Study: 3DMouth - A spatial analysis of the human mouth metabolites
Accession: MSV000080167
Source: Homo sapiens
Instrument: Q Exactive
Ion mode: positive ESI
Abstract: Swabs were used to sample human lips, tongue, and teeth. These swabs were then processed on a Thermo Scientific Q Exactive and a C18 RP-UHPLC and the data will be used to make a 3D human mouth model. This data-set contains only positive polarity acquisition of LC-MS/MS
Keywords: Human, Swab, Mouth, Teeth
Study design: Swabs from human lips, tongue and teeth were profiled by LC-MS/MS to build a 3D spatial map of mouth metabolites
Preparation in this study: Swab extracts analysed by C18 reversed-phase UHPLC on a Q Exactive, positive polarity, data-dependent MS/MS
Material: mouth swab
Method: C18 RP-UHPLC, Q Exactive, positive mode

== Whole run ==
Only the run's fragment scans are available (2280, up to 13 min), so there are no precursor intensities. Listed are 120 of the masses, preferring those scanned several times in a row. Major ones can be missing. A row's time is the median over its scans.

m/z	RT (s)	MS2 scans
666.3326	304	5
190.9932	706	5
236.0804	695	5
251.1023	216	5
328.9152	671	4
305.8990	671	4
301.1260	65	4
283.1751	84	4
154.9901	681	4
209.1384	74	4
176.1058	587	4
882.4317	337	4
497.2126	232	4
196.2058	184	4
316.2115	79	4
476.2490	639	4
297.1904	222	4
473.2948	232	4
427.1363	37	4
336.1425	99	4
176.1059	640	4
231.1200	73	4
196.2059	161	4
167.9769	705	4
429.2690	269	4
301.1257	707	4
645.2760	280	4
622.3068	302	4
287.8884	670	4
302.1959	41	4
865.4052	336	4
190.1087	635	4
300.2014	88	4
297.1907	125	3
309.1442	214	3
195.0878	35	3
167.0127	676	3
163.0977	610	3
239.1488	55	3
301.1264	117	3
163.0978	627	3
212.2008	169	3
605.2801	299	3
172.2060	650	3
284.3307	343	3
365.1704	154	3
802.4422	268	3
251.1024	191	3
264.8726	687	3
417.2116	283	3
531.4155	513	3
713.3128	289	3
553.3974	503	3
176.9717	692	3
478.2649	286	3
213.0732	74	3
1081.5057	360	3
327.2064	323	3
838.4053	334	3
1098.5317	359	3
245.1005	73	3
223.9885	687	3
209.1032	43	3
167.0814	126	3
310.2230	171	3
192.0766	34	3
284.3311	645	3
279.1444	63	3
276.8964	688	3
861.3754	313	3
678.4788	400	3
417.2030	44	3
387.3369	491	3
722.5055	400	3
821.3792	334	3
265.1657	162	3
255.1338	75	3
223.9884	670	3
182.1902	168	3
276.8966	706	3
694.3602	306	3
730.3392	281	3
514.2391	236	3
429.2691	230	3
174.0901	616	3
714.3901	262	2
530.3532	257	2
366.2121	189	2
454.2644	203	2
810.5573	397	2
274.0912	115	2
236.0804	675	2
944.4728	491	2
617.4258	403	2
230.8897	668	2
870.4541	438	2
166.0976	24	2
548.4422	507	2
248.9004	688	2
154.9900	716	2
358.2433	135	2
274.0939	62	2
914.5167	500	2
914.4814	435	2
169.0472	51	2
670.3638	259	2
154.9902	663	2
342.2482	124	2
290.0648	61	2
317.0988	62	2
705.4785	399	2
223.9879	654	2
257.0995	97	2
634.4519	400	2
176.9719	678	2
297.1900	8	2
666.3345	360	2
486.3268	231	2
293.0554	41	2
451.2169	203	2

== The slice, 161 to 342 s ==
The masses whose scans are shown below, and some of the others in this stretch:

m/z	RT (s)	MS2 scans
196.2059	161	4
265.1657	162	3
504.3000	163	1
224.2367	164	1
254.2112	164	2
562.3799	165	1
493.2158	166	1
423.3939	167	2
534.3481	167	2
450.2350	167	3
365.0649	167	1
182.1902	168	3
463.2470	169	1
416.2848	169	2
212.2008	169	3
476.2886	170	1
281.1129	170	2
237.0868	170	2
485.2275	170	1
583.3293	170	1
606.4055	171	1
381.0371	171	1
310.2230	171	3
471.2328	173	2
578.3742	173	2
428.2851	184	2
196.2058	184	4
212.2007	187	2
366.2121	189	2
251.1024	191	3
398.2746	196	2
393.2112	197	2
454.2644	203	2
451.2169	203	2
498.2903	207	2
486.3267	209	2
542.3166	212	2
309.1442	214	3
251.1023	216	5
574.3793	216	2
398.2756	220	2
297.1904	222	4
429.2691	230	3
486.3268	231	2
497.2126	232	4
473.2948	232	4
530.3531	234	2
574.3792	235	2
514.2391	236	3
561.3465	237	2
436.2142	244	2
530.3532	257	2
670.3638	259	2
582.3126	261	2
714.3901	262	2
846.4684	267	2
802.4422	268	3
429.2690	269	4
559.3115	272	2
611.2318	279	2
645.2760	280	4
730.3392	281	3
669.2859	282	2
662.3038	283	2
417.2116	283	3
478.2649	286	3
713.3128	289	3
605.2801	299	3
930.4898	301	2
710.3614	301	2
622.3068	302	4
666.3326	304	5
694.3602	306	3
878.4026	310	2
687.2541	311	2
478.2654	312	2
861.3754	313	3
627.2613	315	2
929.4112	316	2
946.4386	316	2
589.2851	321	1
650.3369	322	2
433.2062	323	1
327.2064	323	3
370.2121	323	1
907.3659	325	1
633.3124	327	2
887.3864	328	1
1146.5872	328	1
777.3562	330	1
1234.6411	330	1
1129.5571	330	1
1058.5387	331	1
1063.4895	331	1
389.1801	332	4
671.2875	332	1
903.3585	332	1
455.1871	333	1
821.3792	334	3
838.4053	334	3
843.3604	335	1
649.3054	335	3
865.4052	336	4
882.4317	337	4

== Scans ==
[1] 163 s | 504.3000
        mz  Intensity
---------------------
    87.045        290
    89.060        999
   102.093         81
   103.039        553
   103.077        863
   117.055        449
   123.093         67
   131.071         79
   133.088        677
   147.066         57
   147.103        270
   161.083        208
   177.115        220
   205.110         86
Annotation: Tentative composition C21H46NO12+. Estimated probability 0.72. Class: Carboxylic acids and derivatives.
Peaks:
87.045 C4H7O2+
89.060 C4H9O2+
103.039 C4H7O3+
103.077 C5H11O2+
117.055 C5H9O3+
131.071 C6H11O3+
147.066 C6H11O4+
147.103 C7H15O3+
161.083 C7H13O4+

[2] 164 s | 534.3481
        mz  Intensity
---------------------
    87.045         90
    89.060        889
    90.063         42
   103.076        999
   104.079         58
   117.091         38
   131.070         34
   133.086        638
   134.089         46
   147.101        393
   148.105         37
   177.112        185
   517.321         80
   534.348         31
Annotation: [M+NH4]+ of C23H48O12, probably COCCOCCOCCOCCOCCOCCOCCOCCOCCOCCOCCO. Estimated probability 0.77.
Ranked candidates for C23H48O12 [M+NH4]+:
COCCOCCOCCOCCOCCOCCOCCOCCOCCOCCOCCO: 0.77
not listed: 0.23
Peaks:
87.045 C4H7O2+
89.060 C4H9O2+
103.076 C5H11O2+ (piece *CCOCCOC)
147.101 C7H15O3+ (piece *CCOCCOCCOC)
177.112 C8H17O4+
517.321 C23H49O12+ (loss of NH3)
534.348 C23H52NO12+ (precursor)

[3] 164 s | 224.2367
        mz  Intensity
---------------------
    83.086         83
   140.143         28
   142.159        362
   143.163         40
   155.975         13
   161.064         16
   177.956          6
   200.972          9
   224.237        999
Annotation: C15H30N+; most likely C15H29N as [M+H]+. No structure assigned. Estimated probability 0.81.
Peaks:
83.086 C6H11+ (loss of C9H19N)
140.143 C9H18N+ (loss of C6H12)
142.159 C9H20N+ (loss of C6H10)
224.237 C15H30N+ (precursor)

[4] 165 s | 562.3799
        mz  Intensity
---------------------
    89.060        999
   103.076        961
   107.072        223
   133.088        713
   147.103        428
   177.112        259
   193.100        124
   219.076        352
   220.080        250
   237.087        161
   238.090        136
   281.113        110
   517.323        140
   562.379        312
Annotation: Tentative composition C25H56NO12+. Estimated probability 0.70.
Peaks:
89.060 C4H9O2+
103.076 C5H11O2+
107.072 C4H11O3+
147.103 C7H15O3+
177.112 C8H17O4+
193.100 C15H13+
220.080 C8H14NO6+
238.090 C8H16NO7+
517.323 C23H49O12+ (loss of C2H7N)
562.379 C25H56NO12+ (precursor)

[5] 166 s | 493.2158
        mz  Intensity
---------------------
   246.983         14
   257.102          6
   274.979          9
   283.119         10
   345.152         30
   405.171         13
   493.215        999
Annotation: C22H34N2NaO9+; most likely C22H34N2O9 as [M+Na]+. No structure assigned. Another ion of the same compound would help confirm this. Estimated probability 0.90.
Peaks:
283.119 C14H19O6+
405.171 C20H25N2O7+
493.215 C22H34N2NaO9+ (precursor)

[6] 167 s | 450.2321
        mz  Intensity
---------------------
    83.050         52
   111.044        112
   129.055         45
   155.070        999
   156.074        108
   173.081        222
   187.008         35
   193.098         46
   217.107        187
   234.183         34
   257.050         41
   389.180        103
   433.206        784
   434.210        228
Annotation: [M+NH4]+ of C20H32O10, probably 1,4,7,14,17,20-hexaoxacyclohexacosane-8,13,21,26-tetrone, O=C1CCCCC(=O)OCCOCCOC(=O)CCCCC(=O)OCCOCCO1. Estimated probability 0.73. Class: Carboxylic acids and derivatives.
Ranked candidates for C20H32O10 [M+NH4]+:
1,4,7,14,17,20-hexaoxacyclohexacosane-8,13,21,26-tetrone, O=C1CCCCC(=O)OCCOCCOC(=O)CCCCC(=O)OCCOCCO1: 0.73
not listed: 0.27
Peaks:
83.050 C5H7O+
111.044 C6H7O2+
129.055 C6H9O3+
173.081 C8H13O4+
217.107 C10H17O5+
257.050 C7H13O10+ (loss of C13H23N)
389.180 C18H29O9+ (loss of C2H7NO)
433.206 C20H33O10+ (loss of NH3)

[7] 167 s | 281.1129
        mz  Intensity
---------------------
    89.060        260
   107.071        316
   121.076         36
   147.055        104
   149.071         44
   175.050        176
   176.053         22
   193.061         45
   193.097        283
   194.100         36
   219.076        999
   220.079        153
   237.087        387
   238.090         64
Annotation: Formula candidates: C13H17N2O5+, score 0.54. The first would be C13H16N2O5 as [M+H]+. If C13H17N2O5+: peaks explained: 237.087 C11H13N2O4+, 219.076 C11H11N2O3+, 193.097 C10H13N2O2+, 193.061 C9H9N2O3+, 175.050 C9H7N2O2+, 149.071 C8H9N2O+, 147.055 C8H7N2O+, 107.071 C4H11O3+, 89.060 C4H9O2+.

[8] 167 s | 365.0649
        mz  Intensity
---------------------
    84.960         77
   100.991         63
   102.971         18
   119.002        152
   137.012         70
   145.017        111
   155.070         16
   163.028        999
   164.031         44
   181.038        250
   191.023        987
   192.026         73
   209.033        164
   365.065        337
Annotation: Formula candidates: C12H17N2O9S+, score 0.12.

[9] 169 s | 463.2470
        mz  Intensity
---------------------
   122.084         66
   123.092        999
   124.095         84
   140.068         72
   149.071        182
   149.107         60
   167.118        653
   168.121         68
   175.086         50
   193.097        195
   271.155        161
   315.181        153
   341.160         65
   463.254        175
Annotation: C25H31N6O3+; most likely C25H30N6O3 as [M+H]+. No structure assigned. Estimated probability 0.87.
Peaks:
123.092 C7H11N2+
149.071 C8H9N2O+
149.107 C9H13N2+
167.118 C9H15N2O+
175.086 C10H11N2O+
193.097 C10H13N2O2+
315.181 C17H23N4O2+ (loss of C8H8N2O)
341.160 C18H21N4O3+ (loss of C7H10N2)

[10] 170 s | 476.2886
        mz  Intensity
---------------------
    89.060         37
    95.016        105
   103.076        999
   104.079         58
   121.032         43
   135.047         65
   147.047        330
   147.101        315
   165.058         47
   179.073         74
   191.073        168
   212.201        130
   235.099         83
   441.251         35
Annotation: Tentative composition C20H46NO9S+. Estimated probability 0.69.
Peaks:
95.016 C2H7O2S+
103.076 C5H11O2+
121.032 C4H9O2S+
135.047 C5H11O2S+
147.047 C6H11O2S+
147.101 C7H15O3+
165.058 C6H13O3S+
179.073 C7H15O3S+
191.073 C8H15O3S+
212.201 C13H26NO+

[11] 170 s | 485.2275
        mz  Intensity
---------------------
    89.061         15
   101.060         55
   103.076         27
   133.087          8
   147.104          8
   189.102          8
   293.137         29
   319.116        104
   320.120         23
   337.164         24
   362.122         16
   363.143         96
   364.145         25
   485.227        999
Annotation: Appears at about the same time as scan 9, and together they fit one molecule, C25H30N6O3, as [M+H]+ there and [M+Na]+ here. So this ion is probably C25H30N6NaO3+.
Peaks:
101.060 C5H9O2+
103.076 C5H11O2+
485.227 C25H30N6NaO3+ (precursor)

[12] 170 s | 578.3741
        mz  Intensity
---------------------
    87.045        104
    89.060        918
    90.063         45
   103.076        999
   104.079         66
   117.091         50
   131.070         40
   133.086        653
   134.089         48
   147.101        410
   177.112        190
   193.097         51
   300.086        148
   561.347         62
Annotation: [M+NH4]+ of C25H52O13, probably COCCOCCOCCOCCOCCOCCOCCOCCOCCOCCOCCOCCO. Estimated probability 0.70. Class: Organooxygen compounds.
Ranked candidates for C25H52O13 [M+NH4]+:
COCCOCCOCCOCCOCCOCCOCCOCCOCCOCCOCCOCCO: 0.70
not listed: 0.30
Peaks:
87.045 C4H7O2+
89.060 C4H9O2+
103.076 C5H11O2+ (piece *CCOCCOC)
117.091 C6H13O2+
131.070 C6H11O3+
147.101 C7H15O3+ (piece *CCOCCOCCOC)
177.112 C8H17O4+
561.347 C25H53O13+ (loss of NH3)

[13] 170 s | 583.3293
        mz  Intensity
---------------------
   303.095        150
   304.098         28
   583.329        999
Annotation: Appears at about the same time as scan 12, and the two masses fit one molecule, C25H52O13, as [M+NH4]+ there and [M+Na]+ here. [M+Na]+ of C25H52O13; best candidate, uncertain: COCCOCCOCCOCCOCCOCCOCCOCCOCCOCCOCCOCCO. Estimated probability 0.65. Class: Organooxygen compounds. Another ion of the same compound would help confirm this.
Peaks:
303.095 C9H19O11+
583.329 C25H52NaO13+ (precursor)

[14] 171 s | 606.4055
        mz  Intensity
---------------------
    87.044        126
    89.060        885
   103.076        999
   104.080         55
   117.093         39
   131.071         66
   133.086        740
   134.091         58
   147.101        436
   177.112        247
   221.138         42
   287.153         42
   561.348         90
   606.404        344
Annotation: C27H60NO13+; most likely C27H56O13 as [M+NH4]+. No structure assigned. Estimated probability 0.73. Class: Organooxygen compounds.
Ranked candidates for C27H56O13 [M+NH4]+:
CCOCCOCCOCCOCCOCCOCCOCCOCCOCCOCCOCCOCCOC: 0.40
CCCOCCOCCOCCOCCOCCOCCOCCOCCOCCOCCOCCOCCO: 0.06
not listed: 0.54
Peaks:
87.044 C4H7O2+
89.060 C4H9O2+
103.076 C5H11O2+
131.071 C6H11O3+
147.101 C7H15O3+
177.112 C8H17O4+
221.138 C10H21O5+
561.348 C25H53O13+ (loss of C2H7N)
606.404 C27H60NO13+ (precursor)

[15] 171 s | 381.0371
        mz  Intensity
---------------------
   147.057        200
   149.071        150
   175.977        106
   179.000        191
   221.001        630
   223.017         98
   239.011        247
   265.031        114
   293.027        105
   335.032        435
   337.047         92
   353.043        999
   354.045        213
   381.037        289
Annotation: Reads as metal adduct ion. Estimated probability 0.66.

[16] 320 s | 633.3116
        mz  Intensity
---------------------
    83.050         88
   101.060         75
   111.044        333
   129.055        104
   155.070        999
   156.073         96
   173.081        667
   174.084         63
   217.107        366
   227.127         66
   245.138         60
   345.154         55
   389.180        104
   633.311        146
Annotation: Tentative composition C30H49O14+. Estimated probability 0.69.
Peaks:
83.050 C5H7O+
101.060 C5H9O2+
111.044 C6H7O2+
129.055 C6H9O3+
173.081 C8H13O4+
217.107 C10H17O5+
227.127 C12H19O4+
245.138 C12H21O5+
345.154 C16H25O8+
389.180 C18H29O9+
633.311 C30H49O14+ (precursor)

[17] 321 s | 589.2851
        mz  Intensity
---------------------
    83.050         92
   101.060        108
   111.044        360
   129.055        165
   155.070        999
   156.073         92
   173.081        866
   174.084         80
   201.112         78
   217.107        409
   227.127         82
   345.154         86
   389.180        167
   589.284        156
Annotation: Tentative composition C28H45O13+. Estimated probability 0.85.
Peaks:
83.050 C5H7O+
101.060 C5H9O2+
111.044 C6H7O2+
129.055 C6H9O3+
173.081 C8H13O4+
201.112 C10H17O4+
217.107 C10H17O5+
227.127 C12H19O4+
345.154 C16H25O8+
389.180 C18H29O9+
589.284 C28H45O13+ (precursor)

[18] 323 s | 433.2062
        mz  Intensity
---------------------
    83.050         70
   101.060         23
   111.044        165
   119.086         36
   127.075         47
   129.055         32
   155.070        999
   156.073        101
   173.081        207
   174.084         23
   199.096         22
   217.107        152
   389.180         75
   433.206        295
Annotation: [M+H]+ of C20H32O10; best candidate, uncertain: 1,4,7,14,17,20-hexaoxacyclohexacosane-8,13,21,26-tetrone, O=C1CCCCC(=O)OCCOCCOC(=O)CCCCC(=O)OCCOCCO1. Estimated probability 0.67. Class: Carboxylic acids and derivatives.
Ranked candidates for C20H32O10 [M+H]+:
1,4,7,14,17,20-hexaoxacyclohexacosane-8,13,21,26-tetrone, O=C1CCCCC(=O)OCCOCCOC(=O)CCCCC(=O)OCCOCCO1: 0.67
not listed: 0.33
Peaks:
83.050 C5H7O+
111.044 C6H7O2+
127.075 C7H11O2+
173.081 C8H13O4+
217.107 C10H17O5+
389.180 C18H29O9+ (loss of C2H4O)
433.206 C20H33O10+ (precursor)

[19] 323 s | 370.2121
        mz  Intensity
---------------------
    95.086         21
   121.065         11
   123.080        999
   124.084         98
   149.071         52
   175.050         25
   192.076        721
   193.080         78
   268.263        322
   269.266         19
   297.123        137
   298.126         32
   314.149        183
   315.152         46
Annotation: C21H28N3O3+; most likely C21H27N3O3 as [M+H]+. No structure assigned. Estimated probability 0.87.
Peaks:
123.080 C8H11O+
149.071 C8H9N2O+
192.076 C9H10N3O2+ (loss of C12H18O)
297.123 C17H17N2O3+ (loss of C4H11N)
314.149 C17H20N3O3+ (loss of C4H8)

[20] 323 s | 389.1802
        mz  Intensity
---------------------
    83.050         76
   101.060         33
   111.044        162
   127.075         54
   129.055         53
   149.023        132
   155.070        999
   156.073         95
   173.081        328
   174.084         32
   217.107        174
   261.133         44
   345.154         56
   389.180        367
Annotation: [M+H]+ of C18H28O9; best candidate, uncertain: 1,4,7,14,17-pentaoxacyclotricosane-8,13,18,23-tetrone, O=C1CCCCC(=O)OCCOC(=O)CCCCC(=O)OCCOCCO1. Estimated probability 0.65.
Ranked candidates for C18H28O9 [M+H]+:
1,4,7,14,17-pentaoxacyclotricosane-8,13,18,23-tetrone, O=C1CCCCC(=O)OCCOC(=O)CCCCC(=O)OCCOCCO1: 0.65
not listed: 0.35
Peaks:
83.050 C5H7O+
111.044 C6H7O2+
127.075 C7H11O2+
129.055 C6H9O3+
149.023 C8H5O3+
173.081 C8H13O4+
217.107 C10H17O5+ (loss of C8H12O4)
261.133 C12H21O6+ (loss of C6H8O3)
345.154 C16H25O8+ (loss of C2H4O)
389.180 C18H29O9+ (precursor)

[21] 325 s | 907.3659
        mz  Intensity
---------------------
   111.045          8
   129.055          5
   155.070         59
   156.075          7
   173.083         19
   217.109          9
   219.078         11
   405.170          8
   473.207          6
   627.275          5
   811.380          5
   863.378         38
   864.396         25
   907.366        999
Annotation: Precursor loses CO2 to 863.378.

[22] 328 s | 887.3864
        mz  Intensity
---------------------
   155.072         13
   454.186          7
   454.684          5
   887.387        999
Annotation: Tentative composition C40H64NaO20+. This scan alone may not settle the call. Estimated probability 0.70.

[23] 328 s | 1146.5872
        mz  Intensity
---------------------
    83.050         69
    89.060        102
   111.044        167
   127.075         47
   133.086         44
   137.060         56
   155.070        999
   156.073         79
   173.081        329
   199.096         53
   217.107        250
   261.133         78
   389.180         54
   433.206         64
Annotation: C52H92NO26+; most likely C26H44O13 as [2M+NH4]+. No structure assigned. Estimated probability 0.80. Class: Carboxylic acids and derivatives. Another ion of the same compound would help confirm this.
Peaks:
83.050 C5H7O+
89.060 C4H9O2+
111.044 C6H7O2+
127.075 C7H11O2+
137.060 C8H9O2+
173.081 C8H13O4+
199.096 C10H15O4+
217.107 C10H17O5+
261.133 C12H21O6+

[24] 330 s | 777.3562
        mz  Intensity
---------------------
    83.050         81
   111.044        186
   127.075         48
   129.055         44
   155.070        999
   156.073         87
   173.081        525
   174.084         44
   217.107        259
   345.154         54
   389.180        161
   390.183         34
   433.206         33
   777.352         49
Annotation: C36H57O18+; most likely C18H28O9 as [2M+H]+. No structure assigned. Another ion of the same compound would help confirm this. Estimated probability 0.70.
Peaks:
83.050 C5H7O+
111.044 C6H7O2+
127.075 C7H11O2+
129.055 C6H9O3+
173.081 C8H13O4+
217.107 C10H17O5+
345.154 C16H25O8+
777.352 C36H57O18+ (precursor)

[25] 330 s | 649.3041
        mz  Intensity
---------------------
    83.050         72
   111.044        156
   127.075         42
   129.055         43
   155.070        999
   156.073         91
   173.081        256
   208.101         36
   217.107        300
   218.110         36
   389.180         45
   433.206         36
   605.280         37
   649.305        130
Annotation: Tentative composition C30H49O15+. Estimated probability 0.66.
Ranked candidates for C30H48O15 [M+H]+:
O=C1CCCCC(=O)OCCOCCOC(=O)CCCCC(=O)OCCOCCOC(=O)CCCCC(=O)OCCOCCO1 (in silico): 0.22
not listed: 0.78
Peaks:
83.050 C5H7O+
111.044 C6H7O2+
127.075 C7H11O2+
129.055 C6H9O3+
173.081 C8H13O4+
217.107 C10H17O5+
389.180 C18H29O9+
649.305 C30H49O15+ (precursor)

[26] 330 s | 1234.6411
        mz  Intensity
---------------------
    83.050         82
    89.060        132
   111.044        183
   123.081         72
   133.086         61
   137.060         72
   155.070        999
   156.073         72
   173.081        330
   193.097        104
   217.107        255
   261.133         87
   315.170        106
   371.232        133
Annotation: Tentative composition C56H100NO28+. Another ion of the same compound would help confirm this. Estimated probability 0.69.
Peaks:
83.050 C5H7O+
89.060 C4H9O2+
111.044 C6H7O2+
123.081 C8H11O+
137.060 C8H9O2+
173.081 C8H13O4+
217.107 C10H17O5+
261.133 C12H21O6+

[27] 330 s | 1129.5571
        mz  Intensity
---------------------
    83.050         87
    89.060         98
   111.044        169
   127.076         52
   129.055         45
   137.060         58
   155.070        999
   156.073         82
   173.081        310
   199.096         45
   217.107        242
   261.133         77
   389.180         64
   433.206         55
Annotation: Elutes with scan 23, and together they fit one molecule, C26H44O13, as [2M+NH4]+ there and [2M+H]+ here. That would make the ion C52H89O26+.
Peaks:
83.050 C5H7O+
89.060 C4H9O2+
111.044 C6H7O2+
127.076 C7H11O2+
129.055 C6H9O3+
137.060 C8H9O2+
173.081 C8H13O4+
199.096 C10H15O4+
217.107 C10H17O5+
261.133 C12H21O6+

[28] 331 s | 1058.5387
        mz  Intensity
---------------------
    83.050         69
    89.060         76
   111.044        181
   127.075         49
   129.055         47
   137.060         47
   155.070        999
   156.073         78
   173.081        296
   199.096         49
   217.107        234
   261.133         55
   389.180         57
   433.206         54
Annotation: Tentative composition C48H84NO24+. Estimated probability 0.53.
Peaks:
83.050 C5H7O+
89.060 C4H9O2+
111.044 C6H7O2+
127.075 C7H11O2+
129.055 C6H9O3+
137.060 C8H9O2+
173.081 C8H13O4+
199.096 C10H15O4+
217.107 C10H17O5+
261.133 C12H21O6+

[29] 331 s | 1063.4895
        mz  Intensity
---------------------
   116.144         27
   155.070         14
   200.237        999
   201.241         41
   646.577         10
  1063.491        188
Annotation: Tentative composition C48H80NaO24+. Another ion of the same compound would help confirm this. Much of the strong signal is not assigned to this ion.

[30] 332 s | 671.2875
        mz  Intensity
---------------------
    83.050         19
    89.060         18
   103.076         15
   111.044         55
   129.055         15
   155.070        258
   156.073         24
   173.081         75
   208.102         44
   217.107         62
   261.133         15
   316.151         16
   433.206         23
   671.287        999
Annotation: C30H48NaO15+; most likely C30H48O15 as [M+Na]+. No structure assigned. Estimated probability 0.89. Class: Carboxylic acids and derivatives. Another ion of the same compound would help confirm this.
Peaks:
83.050 C5H7O+
89.060 C4H9O2+
103.076 C5H11O2+
111.044 C6H7O2+
129.055 C6H9O3+
671.287 C30H48NaO15+ (precursor)

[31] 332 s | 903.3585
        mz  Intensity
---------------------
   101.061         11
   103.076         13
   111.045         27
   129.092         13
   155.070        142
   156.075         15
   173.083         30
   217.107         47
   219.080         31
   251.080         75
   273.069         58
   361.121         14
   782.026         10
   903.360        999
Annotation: C40H64KO20+; most likely C40H64O20 as [M+K]+. No structure assigned. Another ion of the same compound would help confirm this. Estimated probability 0.81.
Peaks:
101.061 C5H9O2+
103.076 C5H11O2+
111.045 C6H7O2+
129.092 C7H13O2+
173.083 C8H13O4+
217.107 C10H17O5+
251.080 C9H15O8+
903.360 C40H64KO20+ (precursor)

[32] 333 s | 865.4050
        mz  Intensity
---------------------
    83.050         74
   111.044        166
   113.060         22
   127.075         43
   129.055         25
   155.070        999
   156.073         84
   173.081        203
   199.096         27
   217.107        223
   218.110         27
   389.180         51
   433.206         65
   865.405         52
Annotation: Appears at about the same time as scan 31, and the two masses fit one molecule, C40H64O20, as [M+K]+ there and [M+H]+ here. The ion is then C40H65O20+.
Peaks:
83.050 C5H7O+
111.044 C6H7O2+
127.075 C7H11O2+
173.081 C8H13O4+
217.107 C10H17O5+
389.180 C18H29O9+
865.405 C40H65O20+ (precursor)

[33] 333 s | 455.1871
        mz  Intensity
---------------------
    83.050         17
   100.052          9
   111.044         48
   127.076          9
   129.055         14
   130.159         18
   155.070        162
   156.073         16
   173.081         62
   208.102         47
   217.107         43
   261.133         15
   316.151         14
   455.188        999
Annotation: [2M+Na]+ of C10H16O5; best candidate, uncertain: Lactone G (AA-DEG), O=C1CCCCC(=O)OCCOCCO1. Another ion of the same compound would help confirm this. Estimated probability 0.57.
Peaks:
83.050 C5H7O+
111.044 C6H7O2+
127.076 C7H11O2+
129.055 C6H9O3+
455.188 C20H32NaO10+ (precursor)

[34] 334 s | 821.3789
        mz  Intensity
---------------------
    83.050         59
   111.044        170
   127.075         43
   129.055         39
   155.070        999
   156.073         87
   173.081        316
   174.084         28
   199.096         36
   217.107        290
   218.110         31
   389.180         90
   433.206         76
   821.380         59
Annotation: Tentative composition C38H61O19+. Estimated probability 0.58.
Ranked candidates for C38H60O19 [M+H]+:
O=C1CCCCC(=O)OCCOCCOC(=O)CCCCC(=O)OCCOC(=O)CCCCC(=O)OCCOCCOC(=O)CCCCC(=O)OCCOCCO1 (in silico): 0.18
not listed: 0.82
Peaks:
83.050 C5H7O+
111.044 C6H7O2+
127.075 C7H11O2+
173.081 C8H13O4+
217.107 C10H17O5+
821.380 C38H61O19+ (precursor)

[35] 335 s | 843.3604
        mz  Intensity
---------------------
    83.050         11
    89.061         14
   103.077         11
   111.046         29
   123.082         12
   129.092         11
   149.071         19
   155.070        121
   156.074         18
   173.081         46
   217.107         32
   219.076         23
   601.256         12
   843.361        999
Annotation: C38H60NaO19+; most likely C38H60O19 as [M+Na]+. No structure assigned. Another ion of the same compound would help confirm this. Estimated probability 0.83.
Peaks:
83.050 C5H7O+
89.061 C4H9O2+
103.077 C5H11O2+
111.046 C6H7O2+
123.082 C8H11O+
129.092 C7H13O2+
219.076 C14H12NaO+
843.361 C38H60NaO19+ (precursor)

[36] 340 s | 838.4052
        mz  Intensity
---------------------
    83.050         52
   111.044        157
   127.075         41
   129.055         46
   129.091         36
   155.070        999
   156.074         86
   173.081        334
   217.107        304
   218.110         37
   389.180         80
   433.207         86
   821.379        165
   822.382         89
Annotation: Appears at about the same time as scan 35, and the two masses fit one molecule, C38H60O19, as [M+Na]+ there and [M+NH4]+ here. That would make the ion C38H64NO19+.
Peaks:
83.050 C5H7O+
111.044 C6H7O2+
127.075 C7H11O2+
129.055 C6H9O3+
173.081 C8H13O4+
217.107 C10H17O5+
821.379 C38H61O19+ (loss of NH3)
822.382 C37H60NO19+ (loss of CH4)

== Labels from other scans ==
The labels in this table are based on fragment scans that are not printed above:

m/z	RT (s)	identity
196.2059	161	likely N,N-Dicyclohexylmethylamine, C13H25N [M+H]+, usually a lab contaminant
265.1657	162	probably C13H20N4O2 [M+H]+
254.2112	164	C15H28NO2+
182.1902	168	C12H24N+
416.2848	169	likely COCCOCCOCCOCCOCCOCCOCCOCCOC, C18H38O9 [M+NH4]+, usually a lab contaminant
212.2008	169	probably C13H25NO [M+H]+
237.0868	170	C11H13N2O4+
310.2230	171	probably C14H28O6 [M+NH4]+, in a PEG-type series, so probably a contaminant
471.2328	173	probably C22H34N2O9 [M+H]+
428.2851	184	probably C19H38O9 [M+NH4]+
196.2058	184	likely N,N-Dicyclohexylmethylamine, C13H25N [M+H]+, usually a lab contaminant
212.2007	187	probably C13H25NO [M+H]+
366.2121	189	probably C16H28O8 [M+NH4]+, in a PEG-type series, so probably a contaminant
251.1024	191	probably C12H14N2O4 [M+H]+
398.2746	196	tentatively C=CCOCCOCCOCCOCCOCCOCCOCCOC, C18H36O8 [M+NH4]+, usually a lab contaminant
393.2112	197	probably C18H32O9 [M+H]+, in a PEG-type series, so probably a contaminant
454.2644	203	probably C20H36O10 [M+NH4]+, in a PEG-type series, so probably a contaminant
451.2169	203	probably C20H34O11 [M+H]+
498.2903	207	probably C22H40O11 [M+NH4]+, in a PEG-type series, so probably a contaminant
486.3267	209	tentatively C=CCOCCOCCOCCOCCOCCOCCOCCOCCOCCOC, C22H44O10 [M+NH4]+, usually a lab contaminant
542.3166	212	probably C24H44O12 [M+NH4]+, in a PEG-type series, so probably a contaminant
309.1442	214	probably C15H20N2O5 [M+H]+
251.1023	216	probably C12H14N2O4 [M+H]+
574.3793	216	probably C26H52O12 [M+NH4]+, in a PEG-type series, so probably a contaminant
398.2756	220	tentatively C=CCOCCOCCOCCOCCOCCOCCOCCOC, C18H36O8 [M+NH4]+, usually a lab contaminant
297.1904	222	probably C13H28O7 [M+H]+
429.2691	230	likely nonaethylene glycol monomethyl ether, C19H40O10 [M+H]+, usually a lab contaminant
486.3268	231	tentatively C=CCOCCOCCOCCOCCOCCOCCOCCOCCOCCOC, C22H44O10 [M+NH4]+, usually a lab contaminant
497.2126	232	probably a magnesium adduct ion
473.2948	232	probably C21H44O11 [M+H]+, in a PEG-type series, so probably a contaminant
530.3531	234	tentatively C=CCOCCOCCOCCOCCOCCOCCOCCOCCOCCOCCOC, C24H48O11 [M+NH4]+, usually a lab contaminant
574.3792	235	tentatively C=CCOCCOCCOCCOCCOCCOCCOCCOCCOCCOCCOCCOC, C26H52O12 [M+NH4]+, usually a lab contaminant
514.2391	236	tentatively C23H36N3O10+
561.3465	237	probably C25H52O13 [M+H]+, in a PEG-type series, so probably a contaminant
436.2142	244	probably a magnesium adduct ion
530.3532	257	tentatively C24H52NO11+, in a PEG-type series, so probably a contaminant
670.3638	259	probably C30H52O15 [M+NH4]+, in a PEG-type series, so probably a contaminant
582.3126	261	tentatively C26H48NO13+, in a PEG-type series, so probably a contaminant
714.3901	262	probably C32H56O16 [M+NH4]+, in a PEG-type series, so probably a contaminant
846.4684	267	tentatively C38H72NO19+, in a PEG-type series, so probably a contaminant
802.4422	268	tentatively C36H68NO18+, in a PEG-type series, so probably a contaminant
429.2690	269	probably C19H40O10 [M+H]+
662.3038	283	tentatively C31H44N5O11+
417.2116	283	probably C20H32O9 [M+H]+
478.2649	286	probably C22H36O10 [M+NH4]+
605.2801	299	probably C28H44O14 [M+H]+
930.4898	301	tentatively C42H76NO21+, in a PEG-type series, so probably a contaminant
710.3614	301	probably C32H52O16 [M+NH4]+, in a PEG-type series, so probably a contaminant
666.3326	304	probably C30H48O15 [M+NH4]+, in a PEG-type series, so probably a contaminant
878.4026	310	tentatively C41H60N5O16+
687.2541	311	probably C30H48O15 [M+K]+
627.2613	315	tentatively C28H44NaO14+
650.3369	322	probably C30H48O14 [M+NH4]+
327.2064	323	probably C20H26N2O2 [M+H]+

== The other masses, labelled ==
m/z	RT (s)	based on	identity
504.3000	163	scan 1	tentatively C21H46NO12+
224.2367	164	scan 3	probably C15H29N [M+H]+
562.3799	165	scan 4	tentatively C25H56NO12+, in a PEG-type series, so probably a contaminant
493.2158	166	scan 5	probably C22H34N2O9 [M+Na]+
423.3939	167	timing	probably [2M+H]+ of the molecule that gives 212.2008 (C13H25NO)
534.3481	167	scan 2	likely COCCOCCOCCOCCOCCOCCOCCOCCOCCOCCOCCO, C23H48O12 [M+NH4]+, usually a lab contaminant
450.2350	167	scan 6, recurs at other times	likely 1,4,7,14,17,20-hexaoxacyclohexacosane-8,13,21,26-tetrone, C20H32O10 [M+NH4]+, usually a lab contaminant (perhaps background, or a peak's tail)
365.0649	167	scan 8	unknown
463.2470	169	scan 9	probably C25H30N6O3 [M+H]+
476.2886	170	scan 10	tentatively C20H46NO9S+
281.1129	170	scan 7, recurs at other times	unknown (perhaps background, or a peak's tail)
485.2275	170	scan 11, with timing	probably [M+Na]+ of the molecule that gives 463.2470 (C25H30N6O3)
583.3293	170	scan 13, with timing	probably [M+Na]+ of the molecule that gives 578.3742 (likely COCCOCCOCCOCCOCCOCCOCCOCCOCCOCCOCCOCCO), usually a lab contaminant
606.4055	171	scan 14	probably C27H56O13 [M+NH4]+, in a PEG-type series, so probably a contaminant
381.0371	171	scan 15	probably a metal adduct ion
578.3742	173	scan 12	likely COCCOCCOCCOCCOCCOCCOCCOCCOCCOCCOCCOCCO, C25H52O13 [M+NH4]+, usually a lab contaminant
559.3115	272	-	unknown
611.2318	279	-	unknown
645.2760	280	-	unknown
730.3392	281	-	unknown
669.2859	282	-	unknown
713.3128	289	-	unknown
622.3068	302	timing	probably [M+NH4]+ of the molecule that gives 605.2801 (C28H44O14)
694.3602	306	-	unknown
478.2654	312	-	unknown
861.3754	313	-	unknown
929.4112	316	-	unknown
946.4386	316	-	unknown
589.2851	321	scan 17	tentatively C28H45O13+
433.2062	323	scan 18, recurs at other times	tentatively 1,4,7,14,17,20-hexaoxacyclohexacosane-8,13,21,26-tetrone, C20H32O10 [M+H]+, usually a lab contaminant (perhaps background, or a peak's tail)
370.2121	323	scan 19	probably C21H27N3O3 [M+H]+
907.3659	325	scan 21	unknown
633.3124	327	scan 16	tentatively C30H49O14+
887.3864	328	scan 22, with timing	probably [M+Na]+ of the molecule that gives 903.3585 (C40H64O20)
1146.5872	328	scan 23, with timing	probably [2M+NH4]+ of the molecule that gives 1129.5571 (C26H44O13)
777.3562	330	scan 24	probably C18H28O9 [2M+H]+
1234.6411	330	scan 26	tentatively C56H100NO28+, in a PEG-type series, so probably a contaminant
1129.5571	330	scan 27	probably C26H44O13 [2M+H]+
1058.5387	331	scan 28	tentatively C48H84NO24+, in a PEG-type series, so probably a contaminant
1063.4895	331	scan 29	tentatively C48H80NaO24+ (the spectrum may be mixed)
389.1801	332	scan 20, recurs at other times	tentatively 1,4,7,14,17-pentaoxacyclotricosane-8,13,18,23-tetrone, C18H28O9 [M+H]+, usually a lab contaminant (perhaps background, or a peak's tail)
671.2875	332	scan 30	probably C30H48O15 [M+Na]+
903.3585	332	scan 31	probably C40H64O20 [M+K]+
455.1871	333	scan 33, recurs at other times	tentatively Lactone G (AA-DEG), C10H16O5 [2M+Na]+, usually a lab contaminant (perhaps background, or a peak's tail)
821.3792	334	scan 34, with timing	probably [M+H]+ of the molecule that gives 838.4053 (C38H60O19)
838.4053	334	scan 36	probably C38H60O19 [M+NH4]+
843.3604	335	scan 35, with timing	probably [M+Na]+ of the molecule that gives 838.4053 (C38H60O19)
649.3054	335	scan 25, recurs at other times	tentatively C30H49O15+ (perhaps background, or a peak's tail)
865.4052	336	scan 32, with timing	probably [M+H]+ of the molecule that gives 903.3585 (C40H64O20)
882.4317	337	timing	probably [M+NH4]+ of the molecule that gives 903.3585 (C40H64O20)

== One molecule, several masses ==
- At 169 s, 2 masses probably come from one molecule, C25H30N6O3: 463.2470 [M+H]+ and 485.2275 [M+Na]+.
- At 169 s, 2 masses probably come from one molecule, C13H25NO: 212.2008 [M+H]+ and 423.3939 [2M+H]+.
- At 173 s, 2 masses probably come from one molecule, likely COCCOCCOCCOCCOCCOCCOCCOCCOCCOCCOCCOCCO (C25H52O13), usually a lab contaminant: 578.3742 [M+NH4]+ and 583.3293 [M+Na]+.
- At 299 s, 2 masses probably come from one molecule, C28H44O14: 605.2801 [M+H]+ and 622.3068 [M+NH4]+.
- At 330 s, 2 masses probably come from one molecule, C26H44O13: 1129.5571 [2M+H]+ and 1146.5872 [2M+NH4]+.
- At 332 s, 4 masses probably come from one molecule, C40H64O20: 903.3585 [M+K]+, 865.4052 [M+H]+, 887.3864 [M+Na]+ and 882.4317 [M+NH4]+.
- At 334 s, 3 masses probably come from one molecule, C38H60O19: 838.4053 [M+NH4]+, 821.3792 [M+H]+ and 843.3604 [M+Na]+.